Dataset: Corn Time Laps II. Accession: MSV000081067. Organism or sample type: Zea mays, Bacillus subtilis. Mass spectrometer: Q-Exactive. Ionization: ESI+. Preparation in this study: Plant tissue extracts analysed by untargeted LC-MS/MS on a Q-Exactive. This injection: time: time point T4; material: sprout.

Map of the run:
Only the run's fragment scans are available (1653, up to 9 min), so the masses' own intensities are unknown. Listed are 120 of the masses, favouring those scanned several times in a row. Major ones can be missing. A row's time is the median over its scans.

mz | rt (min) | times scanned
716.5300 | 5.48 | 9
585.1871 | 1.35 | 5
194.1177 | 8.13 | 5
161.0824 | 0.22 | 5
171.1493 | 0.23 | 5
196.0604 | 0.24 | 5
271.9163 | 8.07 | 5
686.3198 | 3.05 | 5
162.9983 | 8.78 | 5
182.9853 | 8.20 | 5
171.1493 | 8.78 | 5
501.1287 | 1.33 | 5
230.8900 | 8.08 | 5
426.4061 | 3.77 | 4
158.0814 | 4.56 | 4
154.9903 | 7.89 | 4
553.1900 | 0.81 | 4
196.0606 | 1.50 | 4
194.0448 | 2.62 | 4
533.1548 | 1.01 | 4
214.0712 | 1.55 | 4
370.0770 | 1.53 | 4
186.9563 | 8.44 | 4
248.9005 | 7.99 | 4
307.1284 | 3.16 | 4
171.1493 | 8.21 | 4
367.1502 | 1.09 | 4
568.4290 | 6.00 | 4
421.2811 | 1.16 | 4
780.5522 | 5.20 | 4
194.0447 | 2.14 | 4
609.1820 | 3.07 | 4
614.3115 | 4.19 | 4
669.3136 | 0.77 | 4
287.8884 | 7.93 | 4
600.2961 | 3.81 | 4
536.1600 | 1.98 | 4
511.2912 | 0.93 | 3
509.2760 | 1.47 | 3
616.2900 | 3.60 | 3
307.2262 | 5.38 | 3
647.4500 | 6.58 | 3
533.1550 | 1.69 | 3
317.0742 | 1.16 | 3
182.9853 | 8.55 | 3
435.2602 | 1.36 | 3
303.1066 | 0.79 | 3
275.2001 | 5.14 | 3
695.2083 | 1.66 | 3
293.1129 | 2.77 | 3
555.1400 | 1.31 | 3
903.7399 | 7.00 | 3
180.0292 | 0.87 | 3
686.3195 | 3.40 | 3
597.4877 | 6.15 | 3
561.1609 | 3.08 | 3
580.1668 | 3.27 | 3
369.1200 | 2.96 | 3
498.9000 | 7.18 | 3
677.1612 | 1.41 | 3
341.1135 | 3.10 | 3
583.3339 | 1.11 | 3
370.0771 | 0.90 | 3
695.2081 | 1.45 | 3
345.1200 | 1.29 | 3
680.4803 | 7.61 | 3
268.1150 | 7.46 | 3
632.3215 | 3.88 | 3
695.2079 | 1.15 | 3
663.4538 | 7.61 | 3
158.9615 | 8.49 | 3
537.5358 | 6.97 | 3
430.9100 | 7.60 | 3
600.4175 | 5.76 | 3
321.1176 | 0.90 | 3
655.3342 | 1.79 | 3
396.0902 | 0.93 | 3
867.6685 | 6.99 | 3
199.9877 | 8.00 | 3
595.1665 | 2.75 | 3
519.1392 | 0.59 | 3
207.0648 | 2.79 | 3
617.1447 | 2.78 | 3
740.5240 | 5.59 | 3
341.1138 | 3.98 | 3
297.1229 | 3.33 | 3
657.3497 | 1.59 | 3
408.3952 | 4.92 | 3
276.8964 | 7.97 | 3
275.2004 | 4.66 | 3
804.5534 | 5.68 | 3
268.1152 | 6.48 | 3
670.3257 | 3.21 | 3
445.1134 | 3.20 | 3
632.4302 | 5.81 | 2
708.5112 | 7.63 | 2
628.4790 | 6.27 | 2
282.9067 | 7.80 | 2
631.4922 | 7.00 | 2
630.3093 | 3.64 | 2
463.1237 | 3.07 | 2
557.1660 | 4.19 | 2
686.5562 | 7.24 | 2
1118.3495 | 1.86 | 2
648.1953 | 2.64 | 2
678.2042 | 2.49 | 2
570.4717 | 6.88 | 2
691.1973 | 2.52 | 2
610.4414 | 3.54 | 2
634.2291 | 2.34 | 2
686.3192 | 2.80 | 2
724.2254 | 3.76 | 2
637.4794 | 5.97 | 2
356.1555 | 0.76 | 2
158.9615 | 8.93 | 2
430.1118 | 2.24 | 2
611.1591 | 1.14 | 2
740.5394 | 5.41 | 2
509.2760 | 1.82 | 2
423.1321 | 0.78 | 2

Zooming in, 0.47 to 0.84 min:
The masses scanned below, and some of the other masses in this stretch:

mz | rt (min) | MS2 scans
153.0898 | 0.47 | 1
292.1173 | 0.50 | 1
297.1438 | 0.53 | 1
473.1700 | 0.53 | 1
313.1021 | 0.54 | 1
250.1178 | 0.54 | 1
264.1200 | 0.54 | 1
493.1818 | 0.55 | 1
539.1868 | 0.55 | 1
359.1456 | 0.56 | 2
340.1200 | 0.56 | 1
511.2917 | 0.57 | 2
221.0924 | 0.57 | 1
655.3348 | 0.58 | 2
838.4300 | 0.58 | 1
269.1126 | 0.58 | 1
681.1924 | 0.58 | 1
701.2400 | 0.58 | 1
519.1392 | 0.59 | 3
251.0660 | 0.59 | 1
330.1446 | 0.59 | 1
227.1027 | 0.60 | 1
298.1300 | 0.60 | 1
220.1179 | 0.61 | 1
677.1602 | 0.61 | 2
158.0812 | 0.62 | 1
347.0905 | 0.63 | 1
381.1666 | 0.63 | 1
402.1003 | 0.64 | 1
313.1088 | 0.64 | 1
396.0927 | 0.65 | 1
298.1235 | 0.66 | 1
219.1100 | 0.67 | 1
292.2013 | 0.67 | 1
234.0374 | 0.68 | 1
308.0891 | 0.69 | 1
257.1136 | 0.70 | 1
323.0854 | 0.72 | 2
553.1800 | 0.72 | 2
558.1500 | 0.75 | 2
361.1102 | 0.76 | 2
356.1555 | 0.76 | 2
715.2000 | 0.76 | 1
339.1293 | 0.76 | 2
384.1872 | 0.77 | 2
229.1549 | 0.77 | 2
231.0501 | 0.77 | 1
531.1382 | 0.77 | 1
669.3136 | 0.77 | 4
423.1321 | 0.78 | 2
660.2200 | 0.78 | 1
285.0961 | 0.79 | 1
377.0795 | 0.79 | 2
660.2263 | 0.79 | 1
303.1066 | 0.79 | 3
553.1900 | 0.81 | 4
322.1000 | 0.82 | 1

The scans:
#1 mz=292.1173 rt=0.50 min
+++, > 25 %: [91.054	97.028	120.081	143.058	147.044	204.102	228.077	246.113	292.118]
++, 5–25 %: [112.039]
Best ion formula, uncertain: C15H18NO5+. This scan alone may not settle the call. (p = 0.75).
Peak assignments: m/z 91.054 C7H7+; m/z 97.028 C5H5O2+; m/z 112.039 C5H6NO2+; m/z 120.081 C8H10N+; m/z 147.044 C9H7O2+; m/z 204.102 C12H14NO2+; m/z 246.113 C14H16NO3+; m/z 292.118 C15H18NO5+ precursor

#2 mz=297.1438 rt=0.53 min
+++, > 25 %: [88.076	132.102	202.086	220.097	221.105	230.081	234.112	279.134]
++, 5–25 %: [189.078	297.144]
C14H21N2O5+; most likely C14H20N2O5 as [M+H]+. No structure assigned. (p = 0.76).
Peak assignments: m/z 88.076 C4H10NO+; m/z 132.102 C6H14NO2+; m/z 189.078 C11H11NO2+•; m/z 202.086 C12H12NO2+; m/z 220.097 C12H14NO3+; m/z 221.105 C12H15NO3+•; m/z 230.081 C13H12NO3+; m/z 234.112 C13H16NO3+; m/z 279.134 C14H19N2O4+; m/z 297.144 C14H21N2O5+ precursor

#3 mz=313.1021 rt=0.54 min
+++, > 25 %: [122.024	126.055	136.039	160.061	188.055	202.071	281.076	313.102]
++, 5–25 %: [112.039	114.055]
Formula only (level 4): C13H16N2O7, [M+H]+.
Peak assignments: m/z 112.039 C5H6NO2+; m/z 114.055 C5H8NO2+; m/z 122.024 C6H4NO2+; m/z 126.055 C6H8NO2+; m/z 136.039 C7H6NO2+; m/z 160.061 C6H10NO4+; m/z 188.055 C7H10NO5+; m/z 202.071 C8H12NO5+; m/z 281.076 C12H13N2O6+; m/z 313.102 C13H17N2O7+ precursor

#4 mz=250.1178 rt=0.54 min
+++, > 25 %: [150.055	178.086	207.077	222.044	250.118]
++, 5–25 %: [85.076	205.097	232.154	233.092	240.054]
Best ion formula, uncertain: C12H16N3O3+. This scan alone may not settle the call. (p = 0.73).
Peak assignments: m/z 85.076 C4H9N2+; m/z 150.055 C8H8NO2+; m/z 178.086 C10H12NO2+; m/z 205.097 C11H13N2O2+; m/z 207.077 C10H11N2O3+; m/z 233.092 C12H13N2O3+; m/z 250.118 C12H16N3O3+ precursor

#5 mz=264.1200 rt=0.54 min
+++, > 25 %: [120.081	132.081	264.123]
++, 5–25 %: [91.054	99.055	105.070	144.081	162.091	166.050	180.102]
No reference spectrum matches. Formula: undetermined. Low-mass fragments fit 120.081 C8H10N+, 105.070 C8H9+, 99.055 C4H7N2O+, 91.054 C7H7+.

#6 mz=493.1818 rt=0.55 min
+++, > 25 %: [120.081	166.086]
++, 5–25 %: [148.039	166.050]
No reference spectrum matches. Tentative formulas, best first: C23H29N2O10+, score 0.72. Under C23H29N2O10+: peaks explained: 166.086 C9H12NO2+, 166.050 C8H8NO3+, 148.039 C8H6NO2+, 120.081 C8H10N+.

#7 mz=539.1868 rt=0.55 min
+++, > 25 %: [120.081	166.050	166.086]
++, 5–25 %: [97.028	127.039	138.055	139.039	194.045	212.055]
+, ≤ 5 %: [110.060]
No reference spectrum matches. Tentative formulas, best first: C24H31N2O12+, score 0.57. Under C24H31N2O12+: assigned product ions: 212.055 C9H10NO5+, 194.045 C9H8NO4+, 166.086 C9H12NO2+, 166.050 C8H8NO3+, 139.039 C7H7O3+, 138.055 C7H8NO2+, 127.039 C6H7O3+, 120.081 C8H10N+, 110.060 C6H8NO+, 97.028 C5H5O2+.

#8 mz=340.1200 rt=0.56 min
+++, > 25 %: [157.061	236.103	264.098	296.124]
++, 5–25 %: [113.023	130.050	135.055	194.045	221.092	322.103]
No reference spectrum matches. Formula: undetermined. Low-mass fragments fit 130.050 C5H8NO3+, 113.023 C5H5O3+.

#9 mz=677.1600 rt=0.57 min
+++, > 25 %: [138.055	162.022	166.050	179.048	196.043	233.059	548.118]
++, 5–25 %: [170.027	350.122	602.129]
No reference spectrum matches. Formula: undetermined. Neutral losses: C2H5NO2 to 602.129, C5H7NO3 to 548.118. Low-mass fragments fit 138.055 C7H8NO2+.

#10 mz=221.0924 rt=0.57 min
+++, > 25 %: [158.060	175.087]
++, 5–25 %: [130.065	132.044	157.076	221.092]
C11H13N2O3+; most likely C11H12N2O3 as [M+H]+. No structure assigned. (p = 0.97). Class: Indoles and derivatives.
Peak assignments: m/z 130.065 C9H8N+; m/z 132.044 C8H6NO+; m/z 157.076 C10H9N2+; m/z 158.060 C10H8NO+; m/z 175.087 C10H11N2O+; m/z 221.092 C11H13N2O3+ precursor
Possible structures for C11H12N2O3 [M+H]+ (probability): Oxindolylalanine, NC(CC1C(=O)Nc2ccccc21)C(=O)O 38%; O=C(O)C1CC2c3ccccc3NOC2N1 4%; 2-(3-amino-2-oxo-3,4-dihydro-1H-quinolin-4-yl)acetic acid, NC1C(=O)Nc2ccccc2C1CC(=O)O 4%; O=C(O)C1CC2(O)c3ccccc3NC2N1 3%; not listed 51%

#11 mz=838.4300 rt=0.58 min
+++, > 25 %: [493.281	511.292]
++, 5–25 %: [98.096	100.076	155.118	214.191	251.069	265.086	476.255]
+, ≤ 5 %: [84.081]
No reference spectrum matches. Formula: undetermined. Low-mass fragments fit 155.118 C8H15N2O+, 100.076 C5H10NO+, 98.096 C6H12N+.

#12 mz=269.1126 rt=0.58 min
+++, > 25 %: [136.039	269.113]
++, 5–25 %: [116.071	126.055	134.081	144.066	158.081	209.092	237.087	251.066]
Composition C12H17N2O5+; not identified further. (p = 1.00).
Peak assignments: m/z 116.071 C5H10NO2+; m/z 126.055 C6H8NO2+; m/z 134.081 C5H12NO3+; m/z 136.039 C7H6NO2+; m/z 144.066 C6H10NO3+; m/z 158.081 C7H12NO3+; m/z 209.092 C10H13N2O3+; m/z 237.087 C11H13N2O4+; m/z 269.113 C12H17N2O5+ precursor

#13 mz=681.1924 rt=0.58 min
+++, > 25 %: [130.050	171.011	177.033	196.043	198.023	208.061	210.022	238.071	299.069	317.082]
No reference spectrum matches. Formula: undetermined. Low-mass fragments fit 130.050 C5H8NO3+.

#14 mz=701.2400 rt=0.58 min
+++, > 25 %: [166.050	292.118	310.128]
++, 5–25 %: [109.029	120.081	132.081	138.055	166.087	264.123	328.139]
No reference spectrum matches. Tentative formulas, best first: C30H41N2O17+, score 0.41. Low-mass fragments fit 138.055 C7H8NO2+, 132.081 C9H10N+, 120.081 C8H10N+, 109.029 C6H5O2+.

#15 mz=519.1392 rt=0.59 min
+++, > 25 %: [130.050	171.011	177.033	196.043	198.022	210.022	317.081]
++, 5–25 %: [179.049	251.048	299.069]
C19H27N4O11S+; most likely C19H26N4O11S as [M+H]+. No structure assigned. (p = 0.81).
Peak assignments: m/z 130.050 C5H8NO3+; m/z 171.011 C7H7O3S+; m/z 196.043 C9H10NO2S+; m/z 198.022 C8H8NO3S+; m/z 210.022 C9H8NO3S+; m/z 299.069 C12H15N2O5S+; m/z 317.081 C12H17N2O6S+

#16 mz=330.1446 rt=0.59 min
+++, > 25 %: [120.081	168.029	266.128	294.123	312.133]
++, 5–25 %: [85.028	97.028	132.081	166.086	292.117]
C17H20N3O4+; most likely C17H19N3O4 as [M+H]+. No structure assigned. (p = 0.82).
Peak assignments: m/z 85.028 C4H5O2+; m/z 97.028 C5H5O2+; m/z 120.081 C8H10N+; m/z 132.081 C9H10N+; m/z 166.086 C9H12NO2+; m/z 168.029 C7H6NO4+; m/z 266.128 C16H16N3O+; m/z 294.123 C17H16N3O2+; m/z 312.133 C17H18N3O3+

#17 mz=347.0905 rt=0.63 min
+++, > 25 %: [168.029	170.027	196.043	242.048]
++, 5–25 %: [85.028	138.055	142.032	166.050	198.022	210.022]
C13H19N2O7S+; most likely C13H18N2O7S as [M+H]+. No structure assigned. (p = 0.82).
Peak assignments: m/z 85.028 C4H5O2+; m/z 138.055 C7H8NO2+; m/z 142.032 C6H8NOS+; m/z 166.050 C8H8NO3+; m/z 168.029 C7H6NO4+; m/z 170.027 C7H8NO2S+; m/z 196.043 C9H10NO2S+; m/z 198.022 C8H8NO3S+; m/z 210.022 C9H8NO3S+; m/z 242.048 C10H12NO4S+

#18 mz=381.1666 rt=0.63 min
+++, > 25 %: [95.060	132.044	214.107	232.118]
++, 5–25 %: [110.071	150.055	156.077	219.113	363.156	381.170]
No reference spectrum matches. Formula: undetermined. Neutral losses: C6H10O5 to 219.113. Low-mass fragments fit 156.077 C6H10N3O2+, 110.071 C5H8N3+, 95.060 C5H7N2+.

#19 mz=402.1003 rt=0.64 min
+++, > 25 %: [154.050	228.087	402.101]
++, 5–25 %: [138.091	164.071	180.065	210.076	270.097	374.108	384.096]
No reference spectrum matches. Tentative formulas, best first: C14H21NNaO11+, score 0.49; C20H20NO6S+, score 0.43. Low-mass fragments fit 154.050 C7H8NO3+, 138.091 C8H12NO+.

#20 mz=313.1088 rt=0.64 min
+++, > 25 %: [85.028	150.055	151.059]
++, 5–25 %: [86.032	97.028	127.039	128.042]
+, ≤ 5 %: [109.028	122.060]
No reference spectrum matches. Formula: undetermined. Low-mass fragments fit 127.039 C6H7O3+, 97.028 C5H5O2+, 85.028 C4H5O2+.

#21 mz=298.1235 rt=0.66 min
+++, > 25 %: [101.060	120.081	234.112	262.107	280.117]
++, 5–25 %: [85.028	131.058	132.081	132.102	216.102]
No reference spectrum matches. Formula: undetermined. Low-mass fragments fit 132.102 C6H14NO2+, 132.081 C9H10N+, 120.081 C8H10N+, 101.060 C5H9O2+, 85.028 C4H5O2+.

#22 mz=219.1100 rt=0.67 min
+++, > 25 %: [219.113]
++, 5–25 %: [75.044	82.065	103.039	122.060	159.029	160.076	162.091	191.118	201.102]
C12H15N2O2+; most likely C12H14N2O2 as [M+H]+. No structure assigned. (p = 0.71).
Peak assignments: m/z 75.044 C3H7O2+; m/z 82.065 C5H8N+; m/z 122.060 C7H8NO+; m/z 160.076 C10H10NO+; m/z 162.091 C10H12NO+; m/z 191.118 C11H15N2O+; m/z 201.102 C12H13N2O+; m/z 219.113 C12H15N2O2+ precursor
Possible structures for C12H14N2O2 [M+H]+ (probability): Rogletimide, CCC1(c2ccncc2)CCC(=O)NC1=O 21%; not listed 79%

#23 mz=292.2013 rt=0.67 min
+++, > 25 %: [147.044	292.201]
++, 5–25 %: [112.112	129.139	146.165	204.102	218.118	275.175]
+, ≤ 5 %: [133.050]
[M+H]+ of C16H25N3O2; best candidate, uncertain: p-Coumaroyl spermidine, NCCCNCCCCNC(=O)C=Cc1ccc(O)cc1. (p = 0.68).
Peak assignments: m/z 112.112 C7H14N+; m/z 129.139 C7H17N2+; m/z 146.165 C7H20N3+; m/z 147.044 C9H7O2+; m/z 204.102 C12H14NO2+; m/z 218.118 C13H16NO2+; m/z 275.175 C16H23N2O2+; m/z 292.201 C16H26N3O2+ precursor
Possible structures for C16H25N3O2 [M+H]+ (probability): p-Coumaroyl spermidine, NCCCNCCCCNC(=O)C=Cc1ccc(O)cc1 68%; not listed 32%

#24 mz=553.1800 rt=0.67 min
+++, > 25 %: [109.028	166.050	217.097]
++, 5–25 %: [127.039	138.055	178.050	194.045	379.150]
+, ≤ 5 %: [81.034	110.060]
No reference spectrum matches. Formula: undetermined. Low-mass fragments fit 138.055 C7H8NO2+, 127.039 C6H7O3+, 109.028 C6H5O2+.

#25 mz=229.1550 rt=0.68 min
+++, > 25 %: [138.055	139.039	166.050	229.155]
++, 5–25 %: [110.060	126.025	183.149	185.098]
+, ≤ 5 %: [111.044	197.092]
Composition C11H21N2O3+; not identified further. This scan alone may not settle the call.

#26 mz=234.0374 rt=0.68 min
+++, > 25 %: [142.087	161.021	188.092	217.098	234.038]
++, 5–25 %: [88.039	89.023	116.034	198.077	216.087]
Composition C9H9NNaO5+; not identified further. This ion alone may not settle the call. Much of the strong signal is not assigned to this ion.

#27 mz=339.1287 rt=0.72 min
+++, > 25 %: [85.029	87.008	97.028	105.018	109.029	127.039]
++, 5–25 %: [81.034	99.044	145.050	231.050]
C13H23O10+; most likely C13H22O10 as [M+H]+. No structure assigned. (p = 0.99).
Peak assignments: m/z 81.034 C5H5O+; m/z 85.029 C4H5O2+; m/z 87.008 C3H3O3+; m/z 97.028 C5H5O2+; m/z 99.044 C5H7O2+; m/z 105.018 C3H5O4+; m/z 109.029 C6H5O2+; m/z 127.039 C6H7O3+; m/z 145.050 C6H9O4+

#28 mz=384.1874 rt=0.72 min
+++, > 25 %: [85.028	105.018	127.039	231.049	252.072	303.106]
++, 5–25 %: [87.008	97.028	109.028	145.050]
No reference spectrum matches. Formula: undetermined. Low-mass fragments fit 127.039 C6H7O3+, 109.028 C6H5O2+, 105.018 C3H5O4+, 97.028 C5H5O2+, 87.008 C3H3O3+, 85.028 C4H5O2+.

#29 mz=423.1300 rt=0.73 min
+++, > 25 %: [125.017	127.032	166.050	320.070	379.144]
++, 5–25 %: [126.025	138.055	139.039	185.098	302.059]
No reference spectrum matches. Formula: undetermined. Low-mass fragments fit 139.039 C7H7O3+, 138.055 C7H8NO2+.

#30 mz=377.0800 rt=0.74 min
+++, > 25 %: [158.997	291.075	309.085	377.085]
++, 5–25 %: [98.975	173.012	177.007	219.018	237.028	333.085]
Reads as iron adduct ion (FeC16H21N2O5+). (p = 0.69)

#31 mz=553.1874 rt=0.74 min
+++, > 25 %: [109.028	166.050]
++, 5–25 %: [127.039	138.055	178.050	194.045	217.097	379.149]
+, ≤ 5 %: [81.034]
Best ion formula, uncertain: C21H33N2O15+. (p = 0.58).
Peak assignments: m/z 81.034 C5H5O+; m/z 109.028 C6H5O2+; m/z 127.039 C6H7O3+; m/z 138.055 C7H8NO2+; m/z 166.050 C8H8NO3+; m/z 178.050 C9H8NO3+; m/z 194.045 C9H8NO4+; m/z 217.097 C12H13N2O2+; m/z 379.149 C18H23N2O7+

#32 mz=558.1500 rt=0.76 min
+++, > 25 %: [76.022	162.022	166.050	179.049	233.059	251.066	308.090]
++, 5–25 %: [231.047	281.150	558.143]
Best ion formula, uncertain: C21H28N5O11S+. (p = 0.56).
Peak assignments: m/z 76.022 C2H6NS+; m/z 162.022 C5H8NO3S+; m/z 166.050 C8H8NO3+; m/z 231.047 C13H11O2S+; m/z 251.066 C11H11N2O5+; m/z 281.150 C14H21N2O4+; m/z 308.090 C10H18N3O6S+

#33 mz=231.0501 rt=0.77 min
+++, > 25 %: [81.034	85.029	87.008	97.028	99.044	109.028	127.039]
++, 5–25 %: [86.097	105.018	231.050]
Precursor ion composition C9H11O7+; no structure assigned.
Peak assignments: m/z 81.034 C5H5O+; m/z 85.029 C4H5O2+; m/z 87.008 C3H3O3+; m/z 97.028 C5H5O2+; m/z 99.044 C5H7O2+; m/z 105.018 C3H5O4+; m/z 109.028 C6H5O2+; m/z 127.039 C6H7O3+; m/z 231.050 C9H11O7+ precursor

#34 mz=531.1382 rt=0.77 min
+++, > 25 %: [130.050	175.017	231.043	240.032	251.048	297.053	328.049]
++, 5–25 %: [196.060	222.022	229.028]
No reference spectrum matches. Formula: undetermined. Low-mass fragments fit 130.050 C5H8NO3+.

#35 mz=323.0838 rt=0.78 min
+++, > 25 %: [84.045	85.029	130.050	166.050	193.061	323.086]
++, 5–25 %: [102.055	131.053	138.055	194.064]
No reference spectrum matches. Formula: undetermined. Low-mass fragments fit 138.055 C7H8NO2+, 130.050 C5H8NO3+, 102.055 C4H8NO2+, 85.029 C4H5O2+, 84.045 C4H6NO+.

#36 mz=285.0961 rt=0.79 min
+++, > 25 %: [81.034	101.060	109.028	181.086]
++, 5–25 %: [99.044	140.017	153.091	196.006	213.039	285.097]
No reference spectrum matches. Tentative formulas, best first: C13H17O7+, score 0.37. Low-mass fragments fit 153.091 C9H13O2+, 109.028 C6H5O2+, 101.060 C5H9O2+, 99.044 C5H7O2+, 81.034 C5H5O+.

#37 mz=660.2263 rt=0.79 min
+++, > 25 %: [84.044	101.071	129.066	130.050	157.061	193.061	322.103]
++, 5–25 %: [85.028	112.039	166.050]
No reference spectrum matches. Formula: undetermined. Low-mass fragments fit 157.061 C6H9N2O3+, 130.050 C5H8NO3+, 129.066 C5H9N2O2+, 112.039 C5H6NO2+, 101.071 C4H9N2O+, 85.028 C4H5O2+, 84.044 C4H6NO+.

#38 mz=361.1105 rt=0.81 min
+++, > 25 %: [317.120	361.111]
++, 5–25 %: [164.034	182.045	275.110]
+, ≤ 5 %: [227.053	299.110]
Elutes with scan 27, and the two masses fit one molecule, C13H22O10, as [M+H]+ there and [M+Na]+ here. The ion is then C13H22NaO10+.
Peak assignments: m/z 227.053 C8H12NaO6+; m/z 275.110 C10H20NaO7+; m/z 299.110 C12H20NaO7+; m/z 317.120 C12H22NaO8+; m/z 361.111 C13H22NaO10+ precursor

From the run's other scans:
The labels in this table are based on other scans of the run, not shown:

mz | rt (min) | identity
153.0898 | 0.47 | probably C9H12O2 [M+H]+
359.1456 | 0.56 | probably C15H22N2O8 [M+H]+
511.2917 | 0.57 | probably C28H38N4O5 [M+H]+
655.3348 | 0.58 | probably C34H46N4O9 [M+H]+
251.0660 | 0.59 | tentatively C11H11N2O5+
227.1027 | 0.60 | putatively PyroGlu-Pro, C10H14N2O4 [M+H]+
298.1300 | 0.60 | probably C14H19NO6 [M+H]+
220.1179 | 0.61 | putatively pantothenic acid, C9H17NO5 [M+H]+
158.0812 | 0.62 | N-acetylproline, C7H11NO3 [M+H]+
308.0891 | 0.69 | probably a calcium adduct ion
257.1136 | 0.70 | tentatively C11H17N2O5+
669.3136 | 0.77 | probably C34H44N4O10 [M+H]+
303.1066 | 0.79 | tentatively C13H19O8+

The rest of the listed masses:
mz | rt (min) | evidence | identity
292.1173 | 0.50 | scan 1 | tentatively C15H18NO5+
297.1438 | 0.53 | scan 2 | probably C14H20N2O5 [M+H]+
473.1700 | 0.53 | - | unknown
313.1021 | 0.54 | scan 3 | probably C13H16N2O7 [M+H]+
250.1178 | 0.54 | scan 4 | tentatively C12H16N3O3+
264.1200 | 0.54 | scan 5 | unknown
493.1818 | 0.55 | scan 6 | unknown
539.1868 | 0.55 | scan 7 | unknown
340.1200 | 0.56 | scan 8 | unknown
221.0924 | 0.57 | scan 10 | probably C11H12N2O3 [M+H]+
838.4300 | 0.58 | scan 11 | unknown
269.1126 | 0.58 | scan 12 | C12H17N2O5+
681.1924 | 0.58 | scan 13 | unknown
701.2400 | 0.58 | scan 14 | unknown
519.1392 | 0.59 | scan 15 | probably C19H26N4O11S [M+H]+
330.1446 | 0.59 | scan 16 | probably C17H19N3O4 [M+H]+
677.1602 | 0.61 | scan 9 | unknown
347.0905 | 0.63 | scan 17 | probably C13H18N2O7S [M+H]+
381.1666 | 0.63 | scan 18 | unknown
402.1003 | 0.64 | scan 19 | unknown
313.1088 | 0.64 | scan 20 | unknown
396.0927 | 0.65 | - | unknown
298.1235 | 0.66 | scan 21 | unknown
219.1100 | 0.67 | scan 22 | probably C12H14N2O2 [M+H]+
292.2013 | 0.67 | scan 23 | tentatively p-Coumaroyl spermidine, C16H25N3O2 [M+H]+
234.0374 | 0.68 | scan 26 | probably C9H9NNaO5+ (the spectrum may be mixed)
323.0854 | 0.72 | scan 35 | unknown
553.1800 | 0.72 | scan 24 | unknown
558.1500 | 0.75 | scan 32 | tentatively C21H28N5O11S+
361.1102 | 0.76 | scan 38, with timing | probably [M+Na]+ of the molecule that gives 339.1293 (C13H22O10)
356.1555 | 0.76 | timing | probably [M+NH4]+ of the molecule that gives 339.1293 (C13H22O10)
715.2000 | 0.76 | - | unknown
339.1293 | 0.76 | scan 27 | probably C13H22O10 [M+H]+
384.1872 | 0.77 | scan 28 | unknown
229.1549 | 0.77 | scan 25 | probably C11H21N2O3+
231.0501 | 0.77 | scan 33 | C9H11O7+
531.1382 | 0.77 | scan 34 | unknown
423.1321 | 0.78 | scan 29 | unknown
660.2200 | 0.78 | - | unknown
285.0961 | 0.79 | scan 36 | unknown
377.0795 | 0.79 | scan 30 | probably an iron adduct ion
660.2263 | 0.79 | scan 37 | unknown
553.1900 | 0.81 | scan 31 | tentatively C21H33N2O15+
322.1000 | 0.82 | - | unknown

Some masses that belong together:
- At 0.76 min, 3 masses probably come from one molecule, C13H22O10: 339.1293 [M+H]+, 361.1102 [M+Na]+ and 356.1555 [M+NH4]+.